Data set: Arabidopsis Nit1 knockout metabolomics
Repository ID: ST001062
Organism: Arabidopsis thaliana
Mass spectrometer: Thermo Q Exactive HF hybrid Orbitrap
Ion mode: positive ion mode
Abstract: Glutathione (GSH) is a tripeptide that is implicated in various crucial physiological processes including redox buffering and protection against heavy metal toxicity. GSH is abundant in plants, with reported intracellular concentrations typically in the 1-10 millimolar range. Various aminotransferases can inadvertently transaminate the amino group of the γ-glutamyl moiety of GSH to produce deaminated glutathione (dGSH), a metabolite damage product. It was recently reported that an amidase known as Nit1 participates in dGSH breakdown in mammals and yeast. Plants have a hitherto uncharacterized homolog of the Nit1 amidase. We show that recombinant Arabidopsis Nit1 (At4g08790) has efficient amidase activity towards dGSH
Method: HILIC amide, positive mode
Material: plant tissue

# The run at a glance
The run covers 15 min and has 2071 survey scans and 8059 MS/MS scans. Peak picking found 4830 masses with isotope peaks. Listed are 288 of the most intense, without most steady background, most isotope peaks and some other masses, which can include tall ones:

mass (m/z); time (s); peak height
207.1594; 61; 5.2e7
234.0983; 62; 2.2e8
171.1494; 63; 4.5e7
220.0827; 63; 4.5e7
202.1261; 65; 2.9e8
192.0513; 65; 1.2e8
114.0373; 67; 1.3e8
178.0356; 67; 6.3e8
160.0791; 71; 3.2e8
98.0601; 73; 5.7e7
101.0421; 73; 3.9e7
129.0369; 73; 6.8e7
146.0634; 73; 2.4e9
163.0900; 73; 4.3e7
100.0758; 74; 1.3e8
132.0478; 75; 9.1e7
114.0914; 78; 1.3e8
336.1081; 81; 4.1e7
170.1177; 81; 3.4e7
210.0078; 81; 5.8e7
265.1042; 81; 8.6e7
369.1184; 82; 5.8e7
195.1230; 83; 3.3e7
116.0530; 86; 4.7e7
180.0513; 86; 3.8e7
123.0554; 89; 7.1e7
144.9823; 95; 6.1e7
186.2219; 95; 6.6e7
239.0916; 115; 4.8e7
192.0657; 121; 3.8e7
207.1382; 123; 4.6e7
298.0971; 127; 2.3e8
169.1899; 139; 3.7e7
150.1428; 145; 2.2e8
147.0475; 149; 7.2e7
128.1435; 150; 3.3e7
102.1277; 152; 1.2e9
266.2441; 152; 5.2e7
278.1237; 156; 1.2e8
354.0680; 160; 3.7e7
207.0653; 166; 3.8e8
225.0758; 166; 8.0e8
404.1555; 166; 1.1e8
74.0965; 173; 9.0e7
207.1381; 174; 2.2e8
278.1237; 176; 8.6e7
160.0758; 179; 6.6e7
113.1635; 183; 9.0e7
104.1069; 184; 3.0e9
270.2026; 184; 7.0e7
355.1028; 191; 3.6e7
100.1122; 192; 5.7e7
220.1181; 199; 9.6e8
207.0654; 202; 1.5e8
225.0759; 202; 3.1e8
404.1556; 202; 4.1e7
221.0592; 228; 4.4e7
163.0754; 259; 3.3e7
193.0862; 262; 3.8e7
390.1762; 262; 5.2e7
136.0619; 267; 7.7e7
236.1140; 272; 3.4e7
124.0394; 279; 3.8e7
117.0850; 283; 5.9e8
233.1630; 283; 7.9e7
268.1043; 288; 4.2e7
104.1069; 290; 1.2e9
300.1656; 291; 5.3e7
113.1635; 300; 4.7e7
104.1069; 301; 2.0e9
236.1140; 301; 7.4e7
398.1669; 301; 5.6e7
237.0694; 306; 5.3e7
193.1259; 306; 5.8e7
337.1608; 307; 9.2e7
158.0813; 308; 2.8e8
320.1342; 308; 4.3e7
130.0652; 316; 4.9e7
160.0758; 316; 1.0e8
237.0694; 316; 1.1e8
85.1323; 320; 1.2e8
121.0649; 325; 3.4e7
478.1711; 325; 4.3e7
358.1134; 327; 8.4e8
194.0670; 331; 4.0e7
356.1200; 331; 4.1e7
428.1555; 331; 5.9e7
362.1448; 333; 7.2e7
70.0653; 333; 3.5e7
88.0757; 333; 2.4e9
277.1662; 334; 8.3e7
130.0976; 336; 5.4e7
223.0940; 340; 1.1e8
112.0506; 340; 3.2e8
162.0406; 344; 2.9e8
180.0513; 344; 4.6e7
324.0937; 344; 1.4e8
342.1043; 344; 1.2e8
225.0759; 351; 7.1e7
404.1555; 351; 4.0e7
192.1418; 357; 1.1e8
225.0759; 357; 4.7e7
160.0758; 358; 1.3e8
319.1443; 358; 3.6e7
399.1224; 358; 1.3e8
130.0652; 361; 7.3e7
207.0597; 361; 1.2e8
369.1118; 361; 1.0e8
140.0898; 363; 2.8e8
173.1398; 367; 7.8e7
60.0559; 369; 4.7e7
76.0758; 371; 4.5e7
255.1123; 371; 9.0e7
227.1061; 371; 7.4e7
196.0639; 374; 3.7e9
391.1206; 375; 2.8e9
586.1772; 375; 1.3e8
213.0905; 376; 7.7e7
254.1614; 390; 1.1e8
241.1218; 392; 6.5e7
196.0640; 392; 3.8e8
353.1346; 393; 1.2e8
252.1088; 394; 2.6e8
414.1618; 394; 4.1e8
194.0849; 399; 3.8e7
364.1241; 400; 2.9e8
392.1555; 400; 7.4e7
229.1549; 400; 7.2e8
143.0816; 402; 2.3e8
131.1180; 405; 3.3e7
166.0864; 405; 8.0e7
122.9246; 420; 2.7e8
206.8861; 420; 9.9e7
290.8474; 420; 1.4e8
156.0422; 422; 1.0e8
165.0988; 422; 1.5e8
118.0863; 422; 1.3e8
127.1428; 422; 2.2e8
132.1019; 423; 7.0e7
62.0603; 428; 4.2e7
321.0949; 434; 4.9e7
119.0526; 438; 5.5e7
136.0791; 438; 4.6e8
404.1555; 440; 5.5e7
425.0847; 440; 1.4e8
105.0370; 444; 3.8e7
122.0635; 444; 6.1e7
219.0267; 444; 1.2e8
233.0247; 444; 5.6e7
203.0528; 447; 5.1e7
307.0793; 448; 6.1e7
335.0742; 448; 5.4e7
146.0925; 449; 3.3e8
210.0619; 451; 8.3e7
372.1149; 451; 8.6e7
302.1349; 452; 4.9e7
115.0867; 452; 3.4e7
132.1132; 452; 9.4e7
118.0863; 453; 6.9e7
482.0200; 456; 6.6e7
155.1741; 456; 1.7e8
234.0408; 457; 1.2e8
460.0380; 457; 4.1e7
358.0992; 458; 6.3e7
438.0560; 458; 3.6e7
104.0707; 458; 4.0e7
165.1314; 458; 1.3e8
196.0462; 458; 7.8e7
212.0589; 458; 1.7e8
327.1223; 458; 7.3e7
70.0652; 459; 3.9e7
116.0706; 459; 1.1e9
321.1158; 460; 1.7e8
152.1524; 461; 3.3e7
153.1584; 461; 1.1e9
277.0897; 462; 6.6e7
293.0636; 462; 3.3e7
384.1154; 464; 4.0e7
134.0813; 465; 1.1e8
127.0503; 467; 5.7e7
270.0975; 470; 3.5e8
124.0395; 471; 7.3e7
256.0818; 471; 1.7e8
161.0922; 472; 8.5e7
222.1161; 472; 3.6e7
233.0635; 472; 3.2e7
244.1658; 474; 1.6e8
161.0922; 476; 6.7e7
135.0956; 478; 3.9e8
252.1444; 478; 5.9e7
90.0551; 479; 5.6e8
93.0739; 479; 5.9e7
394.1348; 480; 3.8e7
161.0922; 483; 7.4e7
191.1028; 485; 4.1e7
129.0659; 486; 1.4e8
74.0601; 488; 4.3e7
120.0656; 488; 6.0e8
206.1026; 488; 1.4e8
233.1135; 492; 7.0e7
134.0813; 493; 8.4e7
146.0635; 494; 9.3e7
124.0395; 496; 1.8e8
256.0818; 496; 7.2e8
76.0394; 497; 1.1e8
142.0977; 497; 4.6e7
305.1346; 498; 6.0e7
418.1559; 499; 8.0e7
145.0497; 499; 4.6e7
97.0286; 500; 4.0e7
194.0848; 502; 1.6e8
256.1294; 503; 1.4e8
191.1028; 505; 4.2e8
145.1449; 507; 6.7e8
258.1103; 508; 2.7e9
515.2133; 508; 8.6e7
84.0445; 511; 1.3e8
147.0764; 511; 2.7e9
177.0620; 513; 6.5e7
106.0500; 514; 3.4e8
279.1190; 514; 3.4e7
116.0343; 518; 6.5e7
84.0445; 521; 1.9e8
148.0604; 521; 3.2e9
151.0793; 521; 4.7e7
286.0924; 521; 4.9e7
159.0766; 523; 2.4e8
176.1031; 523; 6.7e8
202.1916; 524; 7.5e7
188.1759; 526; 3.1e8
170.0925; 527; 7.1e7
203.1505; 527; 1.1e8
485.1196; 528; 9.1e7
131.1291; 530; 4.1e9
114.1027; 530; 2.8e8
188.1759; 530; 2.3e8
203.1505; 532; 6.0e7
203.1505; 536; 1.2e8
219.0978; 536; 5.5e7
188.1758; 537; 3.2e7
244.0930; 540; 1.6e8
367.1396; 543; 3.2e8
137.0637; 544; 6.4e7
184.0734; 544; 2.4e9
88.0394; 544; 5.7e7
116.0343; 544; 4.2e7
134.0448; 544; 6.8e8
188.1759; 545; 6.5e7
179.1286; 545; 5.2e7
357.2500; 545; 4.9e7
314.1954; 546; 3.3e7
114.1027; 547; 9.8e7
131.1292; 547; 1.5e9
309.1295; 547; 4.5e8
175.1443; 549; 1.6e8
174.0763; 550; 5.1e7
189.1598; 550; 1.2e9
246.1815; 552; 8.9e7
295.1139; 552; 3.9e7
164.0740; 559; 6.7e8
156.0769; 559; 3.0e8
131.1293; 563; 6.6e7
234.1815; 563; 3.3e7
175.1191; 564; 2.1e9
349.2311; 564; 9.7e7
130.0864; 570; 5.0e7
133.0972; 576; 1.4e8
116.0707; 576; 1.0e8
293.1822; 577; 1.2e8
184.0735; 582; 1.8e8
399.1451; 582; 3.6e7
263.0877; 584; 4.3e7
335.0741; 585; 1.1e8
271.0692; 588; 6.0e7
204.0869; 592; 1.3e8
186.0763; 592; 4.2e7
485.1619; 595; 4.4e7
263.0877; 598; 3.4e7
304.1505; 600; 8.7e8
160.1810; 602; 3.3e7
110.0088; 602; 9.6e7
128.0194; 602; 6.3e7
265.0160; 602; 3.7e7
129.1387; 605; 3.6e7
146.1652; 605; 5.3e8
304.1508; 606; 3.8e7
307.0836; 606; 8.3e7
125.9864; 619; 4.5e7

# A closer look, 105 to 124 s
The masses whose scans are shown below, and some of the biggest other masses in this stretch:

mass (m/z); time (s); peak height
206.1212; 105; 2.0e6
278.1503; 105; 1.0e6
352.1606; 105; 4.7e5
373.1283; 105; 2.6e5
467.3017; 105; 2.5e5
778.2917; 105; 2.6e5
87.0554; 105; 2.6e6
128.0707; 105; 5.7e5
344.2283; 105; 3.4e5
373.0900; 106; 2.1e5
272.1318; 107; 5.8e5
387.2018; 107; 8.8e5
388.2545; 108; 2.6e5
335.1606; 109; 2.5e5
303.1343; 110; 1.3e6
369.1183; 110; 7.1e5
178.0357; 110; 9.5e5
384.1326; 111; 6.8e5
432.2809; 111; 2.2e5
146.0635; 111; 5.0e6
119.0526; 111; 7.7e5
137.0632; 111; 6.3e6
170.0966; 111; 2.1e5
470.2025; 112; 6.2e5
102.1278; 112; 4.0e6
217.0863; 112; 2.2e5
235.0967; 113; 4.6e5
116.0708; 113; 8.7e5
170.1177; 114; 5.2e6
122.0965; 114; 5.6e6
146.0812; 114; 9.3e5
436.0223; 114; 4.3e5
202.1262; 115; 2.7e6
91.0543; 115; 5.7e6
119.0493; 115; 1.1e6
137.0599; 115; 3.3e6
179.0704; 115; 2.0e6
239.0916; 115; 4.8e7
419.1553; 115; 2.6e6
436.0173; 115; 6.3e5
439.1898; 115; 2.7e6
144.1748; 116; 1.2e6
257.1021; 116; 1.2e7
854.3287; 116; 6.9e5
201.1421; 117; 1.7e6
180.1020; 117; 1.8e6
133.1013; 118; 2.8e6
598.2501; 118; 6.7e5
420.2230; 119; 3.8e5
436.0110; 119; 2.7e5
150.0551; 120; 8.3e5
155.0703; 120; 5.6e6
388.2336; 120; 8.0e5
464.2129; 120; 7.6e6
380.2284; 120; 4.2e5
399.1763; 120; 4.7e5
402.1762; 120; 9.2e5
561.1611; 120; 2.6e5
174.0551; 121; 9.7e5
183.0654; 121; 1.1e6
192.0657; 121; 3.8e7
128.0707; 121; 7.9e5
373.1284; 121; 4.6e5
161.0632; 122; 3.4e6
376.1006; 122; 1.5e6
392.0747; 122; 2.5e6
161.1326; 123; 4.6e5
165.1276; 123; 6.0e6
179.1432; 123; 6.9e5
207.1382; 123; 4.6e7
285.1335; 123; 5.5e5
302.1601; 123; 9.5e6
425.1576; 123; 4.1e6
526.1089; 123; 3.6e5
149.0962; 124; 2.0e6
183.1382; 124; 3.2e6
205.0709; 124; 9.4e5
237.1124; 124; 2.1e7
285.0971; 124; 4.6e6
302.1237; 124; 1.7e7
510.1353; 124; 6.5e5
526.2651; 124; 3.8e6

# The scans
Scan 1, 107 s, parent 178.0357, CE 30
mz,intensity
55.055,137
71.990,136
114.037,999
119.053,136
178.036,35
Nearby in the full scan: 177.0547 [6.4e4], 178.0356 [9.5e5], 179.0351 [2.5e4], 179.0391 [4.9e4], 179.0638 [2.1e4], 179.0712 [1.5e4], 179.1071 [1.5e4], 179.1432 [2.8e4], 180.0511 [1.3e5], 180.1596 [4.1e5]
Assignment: C6H11NOS2, seen as [M+H]+. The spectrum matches sulforaphane, C(=S)=NCCCCS(C)=O (MSI level 2).

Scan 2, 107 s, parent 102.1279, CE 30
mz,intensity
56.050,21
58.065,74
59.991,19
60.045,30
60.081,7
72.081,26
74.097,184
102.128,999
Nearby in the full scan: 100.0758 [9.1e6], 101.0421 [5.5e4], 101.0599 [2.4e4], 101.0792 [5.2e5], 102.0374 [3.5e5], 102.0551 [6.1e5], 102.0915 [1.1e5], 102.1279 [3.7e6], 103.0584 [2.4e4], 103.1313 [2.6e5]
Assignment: Likely formula C6H15N ([M+H]+, ion C6H16N+). Likely class: Organonitrogen compounds.
Possible structures for C6H15N [M+H]+ (probability): Triethylamine, CCN(CC)CC (0.45) | something else (0.55)

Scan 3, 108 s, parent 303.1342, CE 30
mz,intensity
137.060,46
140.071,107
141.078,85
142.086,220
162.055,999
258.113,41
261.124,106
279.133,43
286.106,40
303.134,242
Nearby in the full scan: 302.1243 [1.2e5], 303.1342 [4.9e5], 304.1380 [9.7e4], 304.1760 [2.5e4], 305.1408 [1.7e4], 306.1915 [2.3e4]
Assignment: Likely formula C16H18N2O4 ([M+H]+, ion C16H19N2O4+).

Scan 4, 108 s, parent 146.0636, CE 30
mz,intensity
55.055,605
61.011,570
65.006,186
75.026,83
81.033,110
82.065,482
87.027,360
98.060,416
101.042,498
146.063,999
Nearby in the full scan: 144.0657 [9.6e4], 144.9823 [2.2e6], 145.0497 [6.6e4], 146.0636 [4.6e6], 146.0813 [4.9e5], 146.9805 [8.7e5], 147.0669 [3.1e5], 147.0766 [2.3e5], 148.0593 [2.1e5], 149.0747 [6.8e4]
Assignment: Ion formula C6H12NOS+; adduct and structure open.

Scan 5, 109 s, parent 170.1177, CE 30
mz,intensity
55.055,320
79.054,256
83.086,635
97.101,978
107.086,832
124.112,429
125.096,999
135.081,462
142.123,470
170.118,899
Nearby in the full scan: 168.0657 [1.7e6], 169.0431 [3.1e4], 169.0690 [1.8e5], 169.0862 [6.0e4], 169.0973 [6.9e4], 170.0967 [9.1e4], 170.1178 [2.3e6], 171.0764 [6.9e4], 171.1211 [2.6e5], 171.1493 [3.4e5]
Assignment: Ion formula C9H16NO2+; adduct and structure open.

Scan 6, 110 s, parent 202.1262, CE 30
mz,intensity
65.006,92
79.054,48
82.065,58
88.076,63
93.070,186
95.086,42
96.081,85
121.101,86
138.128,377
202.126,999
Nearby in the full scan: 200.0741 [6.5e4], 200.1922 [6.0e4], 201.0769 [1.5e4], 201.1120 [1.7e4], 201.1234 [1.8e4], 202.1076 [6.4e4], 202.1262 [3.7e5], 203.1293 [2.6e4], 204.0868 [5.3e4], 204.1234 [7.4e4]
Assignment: [M+H]+ of C10H19NOS. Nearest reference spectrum 9-methanesulfinylnonanenitrile, C(CCCCCC#N)CCS(C)=O; the fit is partial, so an isomer is as likely.

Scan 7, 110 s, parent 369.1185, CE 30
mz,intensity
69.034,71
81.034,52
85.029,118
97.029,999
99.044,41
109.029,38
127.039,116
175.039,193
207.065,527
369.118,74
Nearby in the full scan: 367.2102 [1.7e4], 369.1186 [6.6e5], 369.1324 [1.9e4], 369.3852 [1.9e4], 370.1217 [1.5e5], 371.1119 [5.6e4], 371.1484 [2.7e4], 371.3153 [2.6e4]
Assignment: Ion formula C17H21O9+; adduct and structure open.

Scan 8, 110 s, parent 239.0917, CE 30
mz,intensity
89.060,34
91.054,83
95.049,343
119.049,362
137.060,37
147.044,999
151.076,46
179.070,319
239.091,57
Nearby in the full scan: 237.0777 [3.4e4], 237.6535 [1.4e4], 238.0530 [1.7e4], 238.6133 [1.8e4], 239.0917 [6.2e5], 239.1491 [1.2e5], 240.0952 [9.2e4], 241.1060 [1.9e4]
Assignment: Ion formula C12H15O5+; adduct and structure open.

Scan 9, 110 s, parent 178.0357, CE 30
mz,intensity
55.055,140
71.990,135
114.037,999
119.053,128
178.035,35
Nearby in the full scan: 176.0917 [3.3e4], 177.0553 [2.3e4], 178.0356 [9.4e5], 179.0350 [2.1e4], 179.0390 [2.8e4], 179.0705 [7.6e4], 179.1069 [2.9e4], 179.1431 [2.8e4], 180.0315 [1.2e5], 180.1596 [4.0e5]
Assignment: sulforaphane, C[S+]([O-])CCCCN=C=S or a close isomer (C6H11NOS2, [M+H]+). Likely class: Sulfoxides.
Possible structures for C6H11NOS2 [M+H]+ (probability): sulforaphane, C[S+]([O-])CCCCN=C=S (0.46) | something else (0.54)

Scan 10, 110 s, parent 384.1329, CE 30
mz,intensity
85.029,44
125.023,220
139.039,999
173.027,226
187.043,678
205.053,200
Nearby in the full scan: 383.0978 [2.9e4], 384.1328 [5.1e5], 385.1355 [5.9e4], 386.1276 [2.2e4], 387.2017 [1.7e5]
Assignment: Likely formula C14H22O9S ([M+NH4]+, ion C14H26NO9S+).

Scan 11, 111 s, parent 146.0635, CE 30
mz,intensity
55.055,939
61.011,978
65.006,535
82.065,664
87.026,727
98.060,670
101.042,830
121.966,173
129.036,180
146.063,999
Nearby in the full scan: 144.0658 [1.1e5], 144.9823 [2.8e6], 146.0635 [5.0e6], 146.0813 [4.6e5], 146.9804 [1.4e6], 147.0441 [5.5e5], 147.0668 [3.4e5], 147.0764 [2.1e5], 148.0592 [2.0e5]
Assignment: Ion formula C6H12NOS+; adduct and structure open.

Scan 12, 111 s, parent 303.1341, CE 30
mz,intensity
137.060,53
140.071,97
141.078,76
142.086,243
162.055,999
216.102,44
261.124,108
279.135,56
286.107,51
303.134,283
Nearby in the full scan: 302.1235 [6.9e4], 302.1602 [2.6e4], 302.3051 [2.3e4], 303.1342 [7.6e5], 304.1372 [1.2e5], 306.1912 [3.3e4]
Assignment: Likely formula C16H18N2O4 ([M+H]+, ion C16H19N2O4+).

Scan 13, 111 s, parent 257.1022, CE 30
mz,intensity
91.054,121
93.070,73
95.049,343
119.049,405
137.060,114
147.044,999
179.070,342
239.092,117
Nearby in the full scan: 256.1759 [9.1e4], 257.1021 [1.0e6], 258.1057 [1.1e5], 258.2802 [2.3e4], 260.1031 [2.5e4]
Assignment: Likely formula C12H16O6 ([M+H]+, ion C12H17O6+).

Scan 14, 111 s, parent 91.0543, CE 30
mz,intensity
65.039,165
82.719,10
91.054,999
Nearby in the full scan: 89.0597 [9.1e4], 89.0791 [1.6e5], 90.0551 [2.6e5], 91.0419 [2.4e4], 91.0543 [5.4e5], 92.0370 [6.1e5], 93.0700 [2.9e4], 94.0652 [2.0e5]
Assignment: Ion formula C7H7+; adduct and structure open. A better scan would help confirm this.

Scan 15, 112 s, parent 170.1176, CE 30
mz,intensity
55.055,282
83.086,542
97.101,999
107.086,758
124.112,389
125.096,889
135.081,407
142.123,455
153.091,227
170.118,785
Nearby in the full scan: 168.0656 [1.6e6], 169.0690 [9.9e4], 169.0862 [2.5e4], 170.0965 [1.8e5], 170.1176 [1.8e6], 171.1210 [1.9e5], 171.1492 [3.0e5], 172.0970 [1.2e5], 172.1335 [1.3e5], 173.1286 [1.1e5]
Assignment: Ion formula C9H16NO2+; adduct and structure open.

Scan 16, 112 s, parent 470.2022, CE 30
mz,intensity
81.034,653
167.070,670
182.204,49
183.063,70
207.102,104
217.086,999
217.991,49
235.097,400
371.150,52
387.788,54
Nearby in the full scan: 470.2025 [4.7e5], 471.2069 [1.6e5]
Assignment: Likely formula C22H28O10 ([M+NH4]+, ion C22H32NO10+).

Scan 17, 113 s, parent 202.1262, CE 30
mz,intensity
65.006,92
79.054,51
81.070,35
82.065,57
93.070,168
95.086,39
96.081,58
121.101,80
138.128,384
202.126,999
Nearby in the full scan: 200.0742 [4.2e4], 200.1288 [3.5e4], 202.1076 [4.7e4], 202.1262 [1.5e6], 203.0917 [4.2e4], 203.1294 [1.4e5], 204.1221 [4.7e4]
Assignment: Putatively 9-methanesulfinylnonanenitrile (C10H19NOS, [M+H]+): CS(=O)CCCCCCCCC#N

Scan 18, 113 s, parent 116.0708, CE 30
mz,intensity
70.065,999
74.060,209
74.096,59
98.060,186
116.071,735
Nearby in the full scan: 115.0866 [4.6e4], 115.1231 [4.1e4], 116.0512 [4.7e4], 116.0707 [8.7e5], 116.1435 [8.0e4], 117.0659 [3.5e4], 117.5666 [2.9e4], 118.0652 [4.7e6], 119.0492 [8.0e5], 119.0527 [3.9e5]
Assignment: Likely formula C5H9NO2 ([M+H]+, ion C5H10NO2+).
Possible structures for C5H9NO2 [M+H]+ (probability): Proline, O=C(O)C1CCCN1 (0.23) | 4-iminopentanoic acid, CC(=N)CCC(=O)O (0.06) | something else (0.71)

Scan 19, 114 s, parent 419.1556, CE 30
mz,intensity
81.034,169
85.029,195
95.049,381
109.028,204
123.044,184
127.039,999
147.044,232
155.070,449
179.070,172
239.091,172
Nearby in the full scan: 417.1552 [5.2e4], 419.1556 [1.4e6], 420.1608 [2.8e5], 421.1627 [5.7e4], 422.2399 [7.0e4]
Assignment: Likely formula C18H26O11 ([M+H]+, ion C18H27O11+).

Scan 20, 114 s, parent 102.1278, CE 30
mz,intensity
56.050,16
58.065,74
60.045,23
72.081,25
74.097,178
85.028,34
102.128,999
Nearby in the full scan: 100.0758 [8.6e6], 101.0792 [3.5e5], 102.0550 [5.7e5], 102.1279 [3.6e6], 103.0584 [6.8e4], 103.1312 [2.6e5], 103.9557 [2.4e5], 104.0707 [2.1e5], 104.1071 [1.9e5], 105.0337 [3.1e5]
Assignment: Ion formula C6H16N+; adduct and structure open.

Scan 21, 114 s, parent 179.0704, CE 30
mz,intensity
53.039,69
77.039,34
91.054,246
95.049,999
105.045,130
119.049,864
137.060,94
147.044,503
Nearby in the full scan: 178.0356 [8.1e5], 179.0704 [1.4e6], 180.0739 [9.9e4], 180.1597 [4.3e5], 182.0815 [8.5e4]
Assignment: Ion formula C10H11O3+; adduct and structure open.

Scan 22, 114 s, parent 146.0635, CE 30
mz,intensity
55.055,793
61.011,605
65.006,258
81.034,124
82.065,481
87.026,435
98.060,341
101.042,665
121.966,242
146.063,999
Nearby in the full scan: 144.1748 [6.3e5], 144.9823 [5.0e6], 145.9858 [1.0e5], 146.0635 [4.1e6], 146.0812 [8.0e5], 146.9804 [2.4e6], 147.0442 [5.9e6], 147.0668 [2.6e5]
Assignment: Ion formula C6H12NOS+; adduct and structure open.

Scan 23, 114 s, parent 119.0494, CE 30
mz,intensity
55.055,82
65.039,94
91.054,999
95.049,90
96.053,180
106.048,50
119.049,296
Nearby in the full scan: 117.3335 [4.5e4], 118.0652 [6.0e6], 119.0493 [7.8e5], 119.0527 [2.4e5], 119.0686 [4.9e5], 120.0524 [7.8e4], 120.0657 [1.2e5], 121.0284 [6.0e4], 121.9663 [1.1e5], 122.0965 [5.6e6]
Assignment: Tentative composition C8H7O+.

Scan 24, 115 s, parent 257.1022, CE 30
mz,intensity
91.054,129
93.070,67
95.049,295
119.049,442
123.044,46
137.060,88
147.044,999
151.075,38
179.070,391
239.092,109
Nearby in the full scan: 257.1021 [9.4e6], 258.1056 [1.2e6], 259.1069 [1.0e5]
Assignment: Likely formula C12H16O6 ([M+H]+, ion C12H17O6+).

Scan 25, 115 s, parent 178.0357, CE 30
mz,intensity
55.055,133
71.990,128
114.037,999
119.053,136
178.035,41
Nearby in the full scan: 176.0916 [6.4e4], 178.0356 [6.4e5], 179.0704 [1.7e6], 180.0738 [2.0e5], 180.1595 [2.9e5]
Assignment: C6H11NOS2, seen as [M+H]+. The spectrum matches sulforaphane, S=C=NCCCCS(C)=O (MSI level 2).

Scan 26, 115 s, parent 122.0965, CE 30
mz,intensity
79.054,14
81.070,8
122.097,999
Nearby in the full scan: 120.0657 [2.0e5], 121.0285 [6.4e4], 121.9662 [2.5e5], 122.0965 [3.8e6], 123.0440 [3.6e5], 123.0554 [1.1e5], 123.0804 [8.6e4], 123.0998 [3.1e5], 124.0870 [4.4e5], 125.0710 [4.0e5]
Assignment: Ion formula C8H12N+; adduct and structure open. A better scan would help confirm this.

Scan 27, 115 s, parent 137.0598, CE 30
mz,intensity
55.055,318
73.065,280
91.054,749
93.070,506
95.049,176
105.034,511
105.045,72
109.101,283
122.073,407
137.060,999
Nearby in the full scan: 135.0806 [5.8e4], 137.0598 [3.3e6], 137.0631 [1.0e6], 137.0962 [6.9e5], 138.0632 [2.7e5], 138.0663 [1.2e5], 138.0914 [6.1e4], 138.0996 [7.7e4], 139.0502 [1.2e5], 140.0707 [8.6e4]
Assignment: Comes out with scan 13, which has this ion among its fragments, so it may be a piece broken off in the ion source. From this scan alone: Ion formula C8H9O2+; adduct and structure open.

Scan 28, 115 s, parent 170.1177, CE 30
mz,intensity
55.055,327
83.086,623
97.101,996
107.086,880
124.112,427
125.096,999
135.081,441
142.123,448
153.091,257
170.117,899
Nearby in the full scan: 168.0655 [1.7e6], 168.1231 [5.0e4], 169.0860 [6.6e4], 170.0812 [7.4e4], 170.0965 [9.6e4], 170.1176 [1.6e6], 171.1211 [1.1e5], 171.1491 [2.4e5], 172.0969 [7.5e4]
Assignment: Ion formula C9H16NO2+; adduct and structure open.

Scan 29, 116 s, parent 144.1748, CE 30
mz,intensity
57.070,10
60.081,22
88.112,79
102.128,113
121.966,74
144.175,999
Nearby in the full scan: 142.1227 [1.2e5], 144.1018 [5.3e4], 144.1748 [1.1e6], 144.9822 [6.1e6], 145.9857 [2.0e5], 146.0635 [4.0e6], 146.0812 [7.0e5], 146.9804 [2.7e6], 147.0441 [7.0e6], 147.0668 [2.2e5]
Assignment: Likely formula C9H21N ([M+H]+, ion C9H22N+).
Possible structures for C9H21N [M+H]+ (probability): Tripropylamine, CCCN(CCC)CCC (0.09) | N-ethyl-N-propylbutan-1-amine, CCCCN(CC)CCC (in silico) (0.05) | something else (0.86)

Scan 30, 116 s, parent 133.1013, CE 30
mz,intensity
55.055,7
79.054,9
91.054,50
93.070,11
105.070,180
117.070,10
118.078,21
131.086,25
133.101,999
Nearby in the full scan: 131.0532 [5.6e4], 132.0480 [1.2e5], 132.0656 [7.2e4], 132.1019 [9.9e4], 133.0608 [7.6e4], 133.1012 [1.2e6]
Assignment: Ion formula C10H13+; adduct and structure open.

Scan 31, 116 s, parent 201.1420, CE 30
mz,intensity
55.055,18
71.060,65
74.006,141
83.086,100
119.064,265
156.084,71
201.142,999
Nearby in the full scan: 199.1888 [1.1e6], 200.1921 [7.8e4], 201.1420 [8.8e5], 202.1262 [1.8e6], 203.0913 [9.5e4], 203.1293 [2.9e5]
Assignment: Likely formula C10H20N2S ([M+H]+, ion C10H21N2S+). Likely class: Organonitrogen compounds.
Possible structures for C10H20N2S [M+H]+ (probability): CSC(=NC1CCCCC1)N(C)C (in silico) (0.20) | something else (0.80)

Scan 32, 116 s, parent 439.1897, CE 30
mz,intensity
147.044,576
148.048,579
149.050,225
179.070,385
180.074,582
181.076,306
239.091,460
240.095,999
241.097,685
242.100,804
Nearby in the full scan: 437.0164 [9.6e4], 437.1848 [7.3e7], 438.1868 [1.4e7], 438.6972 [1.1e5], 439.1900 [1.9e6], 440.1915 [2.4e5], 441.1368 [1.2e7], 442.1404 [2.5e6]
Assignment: No confident match or formula.

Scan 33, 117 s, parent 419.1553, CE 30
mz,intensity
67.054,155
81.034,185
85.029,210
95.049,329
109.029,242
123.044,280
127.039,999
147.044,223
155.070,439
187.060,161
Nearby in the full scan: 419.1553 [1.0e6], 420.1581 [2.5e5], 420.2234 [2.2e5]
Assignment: Likely formula C18H26O11 ([M+H]+, ion C18H27O11+).

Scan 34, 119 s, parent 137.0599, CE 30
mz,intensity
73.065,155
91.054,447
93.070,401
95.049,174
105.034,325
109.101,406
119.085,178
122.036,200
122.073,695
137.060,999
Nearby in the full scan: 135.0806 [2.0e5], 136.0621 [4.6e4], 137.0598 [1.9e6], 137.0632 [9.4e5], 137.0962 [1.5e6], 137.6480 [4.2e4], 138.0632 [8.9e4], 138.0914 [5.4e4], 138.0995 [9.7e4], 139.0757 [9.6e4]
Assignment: Appears at about the same time as scan 13, whose fragments include this mass, so it may be a piece broken off in the ion source. Going by this scan only: Precursor loses CH4O to 105.034, CO2 to 93.070, CH2O2 to 91.054. Likely formula C8H8O2 ([M+H]+, ion C8H9O2+). The spectrum may be mixed.
Possible structures for C8H8O2 [M+H]+ (probability): Methyl benzoate, COC(=O)c1ccccc1 (0.36) | Phenylacetic acid, O=C(O)Cc1ccccc1 (0.09) | something else (0.55)

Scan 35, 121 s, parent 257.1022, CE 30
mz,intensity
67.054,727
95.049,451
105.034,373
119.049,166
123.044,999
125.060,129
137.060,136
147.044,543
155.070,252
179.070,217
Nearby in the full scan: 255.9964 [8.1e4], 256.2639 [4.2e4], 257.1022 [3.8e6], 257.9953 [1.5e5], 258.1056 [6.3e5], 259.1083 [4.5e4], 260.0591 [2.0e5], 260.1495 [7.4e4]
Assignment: Ion formula C12H17O6+; adduct and structure open.
Possible structures for C12H16O6 [M+H]+ (probability): C=C(OC1CC(C(=O)OC)=CCC1O)C(=O)OC (0.15) | COC(=O)C1=CC2OC(C)(C(=O)OC)OC2CC1 (0.09) | something else (0.76)

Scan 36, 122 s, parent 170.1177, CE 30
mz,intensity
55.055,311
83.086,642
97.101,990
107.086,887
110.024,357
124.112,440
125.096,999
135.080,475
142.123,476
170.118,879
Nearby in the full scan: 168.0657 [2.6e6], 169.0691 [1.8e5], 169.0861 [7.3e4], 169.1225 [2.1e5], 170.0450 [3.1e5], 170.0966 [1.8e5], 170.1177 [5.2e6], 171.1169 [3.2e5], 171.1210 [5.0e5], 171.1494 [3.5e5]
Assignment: Ion formula C9H16NO2+; adduct and structure open.

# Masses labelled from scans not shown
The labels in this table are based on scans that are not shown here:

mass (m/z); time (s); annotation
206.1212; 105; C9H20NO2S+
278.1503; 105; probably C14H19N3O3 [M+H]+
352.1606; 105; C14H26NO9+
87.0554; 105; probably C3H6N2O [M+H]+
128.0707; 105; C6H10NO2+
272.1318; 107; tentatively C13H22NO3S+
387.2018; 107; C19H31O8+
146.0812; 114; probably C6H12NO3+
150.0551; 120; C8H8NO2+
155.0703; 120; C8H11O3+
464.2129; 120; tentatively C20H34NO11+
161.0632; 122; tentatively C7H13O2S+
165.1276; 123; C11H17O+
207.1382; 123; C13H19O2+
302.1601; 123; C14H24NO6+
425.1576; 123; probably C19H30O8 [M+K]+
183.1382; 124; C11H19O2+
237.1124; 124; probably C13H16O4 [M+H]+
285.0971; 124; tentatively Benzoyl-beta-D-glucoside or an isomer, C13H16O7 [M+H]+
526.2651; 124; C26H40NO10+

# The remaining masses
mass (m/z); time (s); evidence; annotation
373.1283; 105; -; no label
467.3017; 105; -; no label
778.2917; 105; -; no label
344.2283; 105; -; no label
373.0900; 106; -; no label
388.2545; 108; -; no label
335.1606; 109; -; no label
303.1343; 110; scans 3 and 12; probably C16H18N2O4 [M+H]+
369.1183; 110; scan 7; C17H21O9+
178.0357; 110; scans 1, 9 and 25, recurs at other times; putatively sulforaphane, C6H11NOS2 [M+H]+ (perhaps background, or a peak's tail)
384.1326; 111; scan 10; probably C14H22O9S [M+NH4]+
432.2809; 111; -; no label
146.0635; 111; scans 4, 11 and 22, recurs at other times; C6H12NOS+ (perhaps background, or a peak's tail)
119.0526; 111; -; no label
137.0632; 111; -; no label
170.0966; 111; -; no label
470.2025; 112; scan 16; probably C22H28O10 [M+NH4]+
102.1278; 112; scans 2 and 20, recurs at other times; probably C6H15N [M+H]+ (perhaps background, or a peak's tail)
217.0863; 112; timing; probably an in-source fragment of the molecule that gives 470.2025 (C22H28O10)
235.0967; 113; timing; probably an in-source fragment of the molecule that gives 470.2025 (C22H28O10)
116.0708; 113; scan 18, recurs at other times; probably C5H9NO2 [M+H]+ (perhaps background, or a peak's tail)
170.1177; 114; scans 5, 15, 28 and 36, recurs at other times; C9H16NO2+ (perhaps background, or a peak's tail)
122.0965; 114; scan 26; probably C8H12N+
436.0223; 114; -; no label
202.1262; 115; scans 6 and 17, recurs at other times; putatively 9-methanesulfinylnonanenitrile, C10H19NOS [M+H]+ (perhaps background, or a peak's tail)
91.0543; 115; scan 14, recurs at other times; probably C7H7+ (perhaps background, or a peak's tail)
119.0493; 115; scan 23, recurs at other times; tentatively C8H7O+ (perhaps background, or a peak's tail)
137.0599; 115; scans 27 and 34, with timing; C8H9O2+, probably an in-source fragment of the molecule that gives 257.1021 (C12H16O6)
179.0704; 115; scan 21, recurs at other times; C10H11O3+ (perhaps background, or a peak's tail)
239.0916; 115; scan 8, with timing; probably [M+H-H2O]+ of the molecule that gives 257.1021 (C12H16O6)
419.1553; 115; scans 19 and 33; probably C18H26O11 [M+H]+
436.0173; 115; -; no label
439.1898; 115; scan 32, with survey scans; probably an isotope peak of 436.1817
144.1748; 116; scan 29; probably C9H21N [M+H]+
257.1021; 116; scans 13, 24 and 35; probably C12H16O6 [M+H]+
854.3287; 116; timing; probably [2M+NH4]+ of the molecule that gives 419.1553 (C18H26O11)
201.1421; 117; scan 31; probably C10H20N2S [M+H]+
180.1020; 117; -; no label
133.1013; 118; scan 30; C10H13+
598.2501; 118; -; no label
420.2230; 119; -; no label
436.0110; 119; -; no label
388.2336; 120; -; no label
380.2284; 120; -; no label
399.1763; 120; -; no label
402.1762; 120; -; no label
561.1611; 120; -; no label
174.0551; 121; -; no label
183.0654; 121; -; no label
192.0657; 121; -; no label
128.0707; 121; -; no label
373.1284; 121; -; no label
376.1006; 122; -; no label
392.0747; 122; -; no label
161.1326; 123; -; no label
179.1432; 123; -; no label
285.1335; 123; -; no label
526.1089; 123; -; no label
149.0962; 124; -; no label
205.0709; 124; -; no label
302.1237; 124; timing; probably [M+NH4]+ of the molecule that gives 285.0971 (tentatively Benzoyl-beta-D-glucoside or an isomer)
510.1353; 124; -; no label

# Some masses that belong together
- At 112 s, 3 masses probably come from one molecule, C22H28O10: 470.2025 [M+NH4]+, 217.0863 fragment and 235.0967 fragment.
- At 115 s, 2 masses probably come from one molecule, C18H26O11: 419.1553 [M+H]+ and 854.3287 [2M+NH4]+.
- At 116 s, 3 masses probably come from one molecule, C12H16O6: 257.1021 [M+H]+, 239.0916 [M+H-H2O]+ and 137.0599 fragment.
- At 124 s, 2 masses probably come from one molecule, tentatively Benzoyl-beta-D-glucoside or an isomer (C13H16O7): 285.0971 [M+H]+ and 302.1237 [M+NH4]+.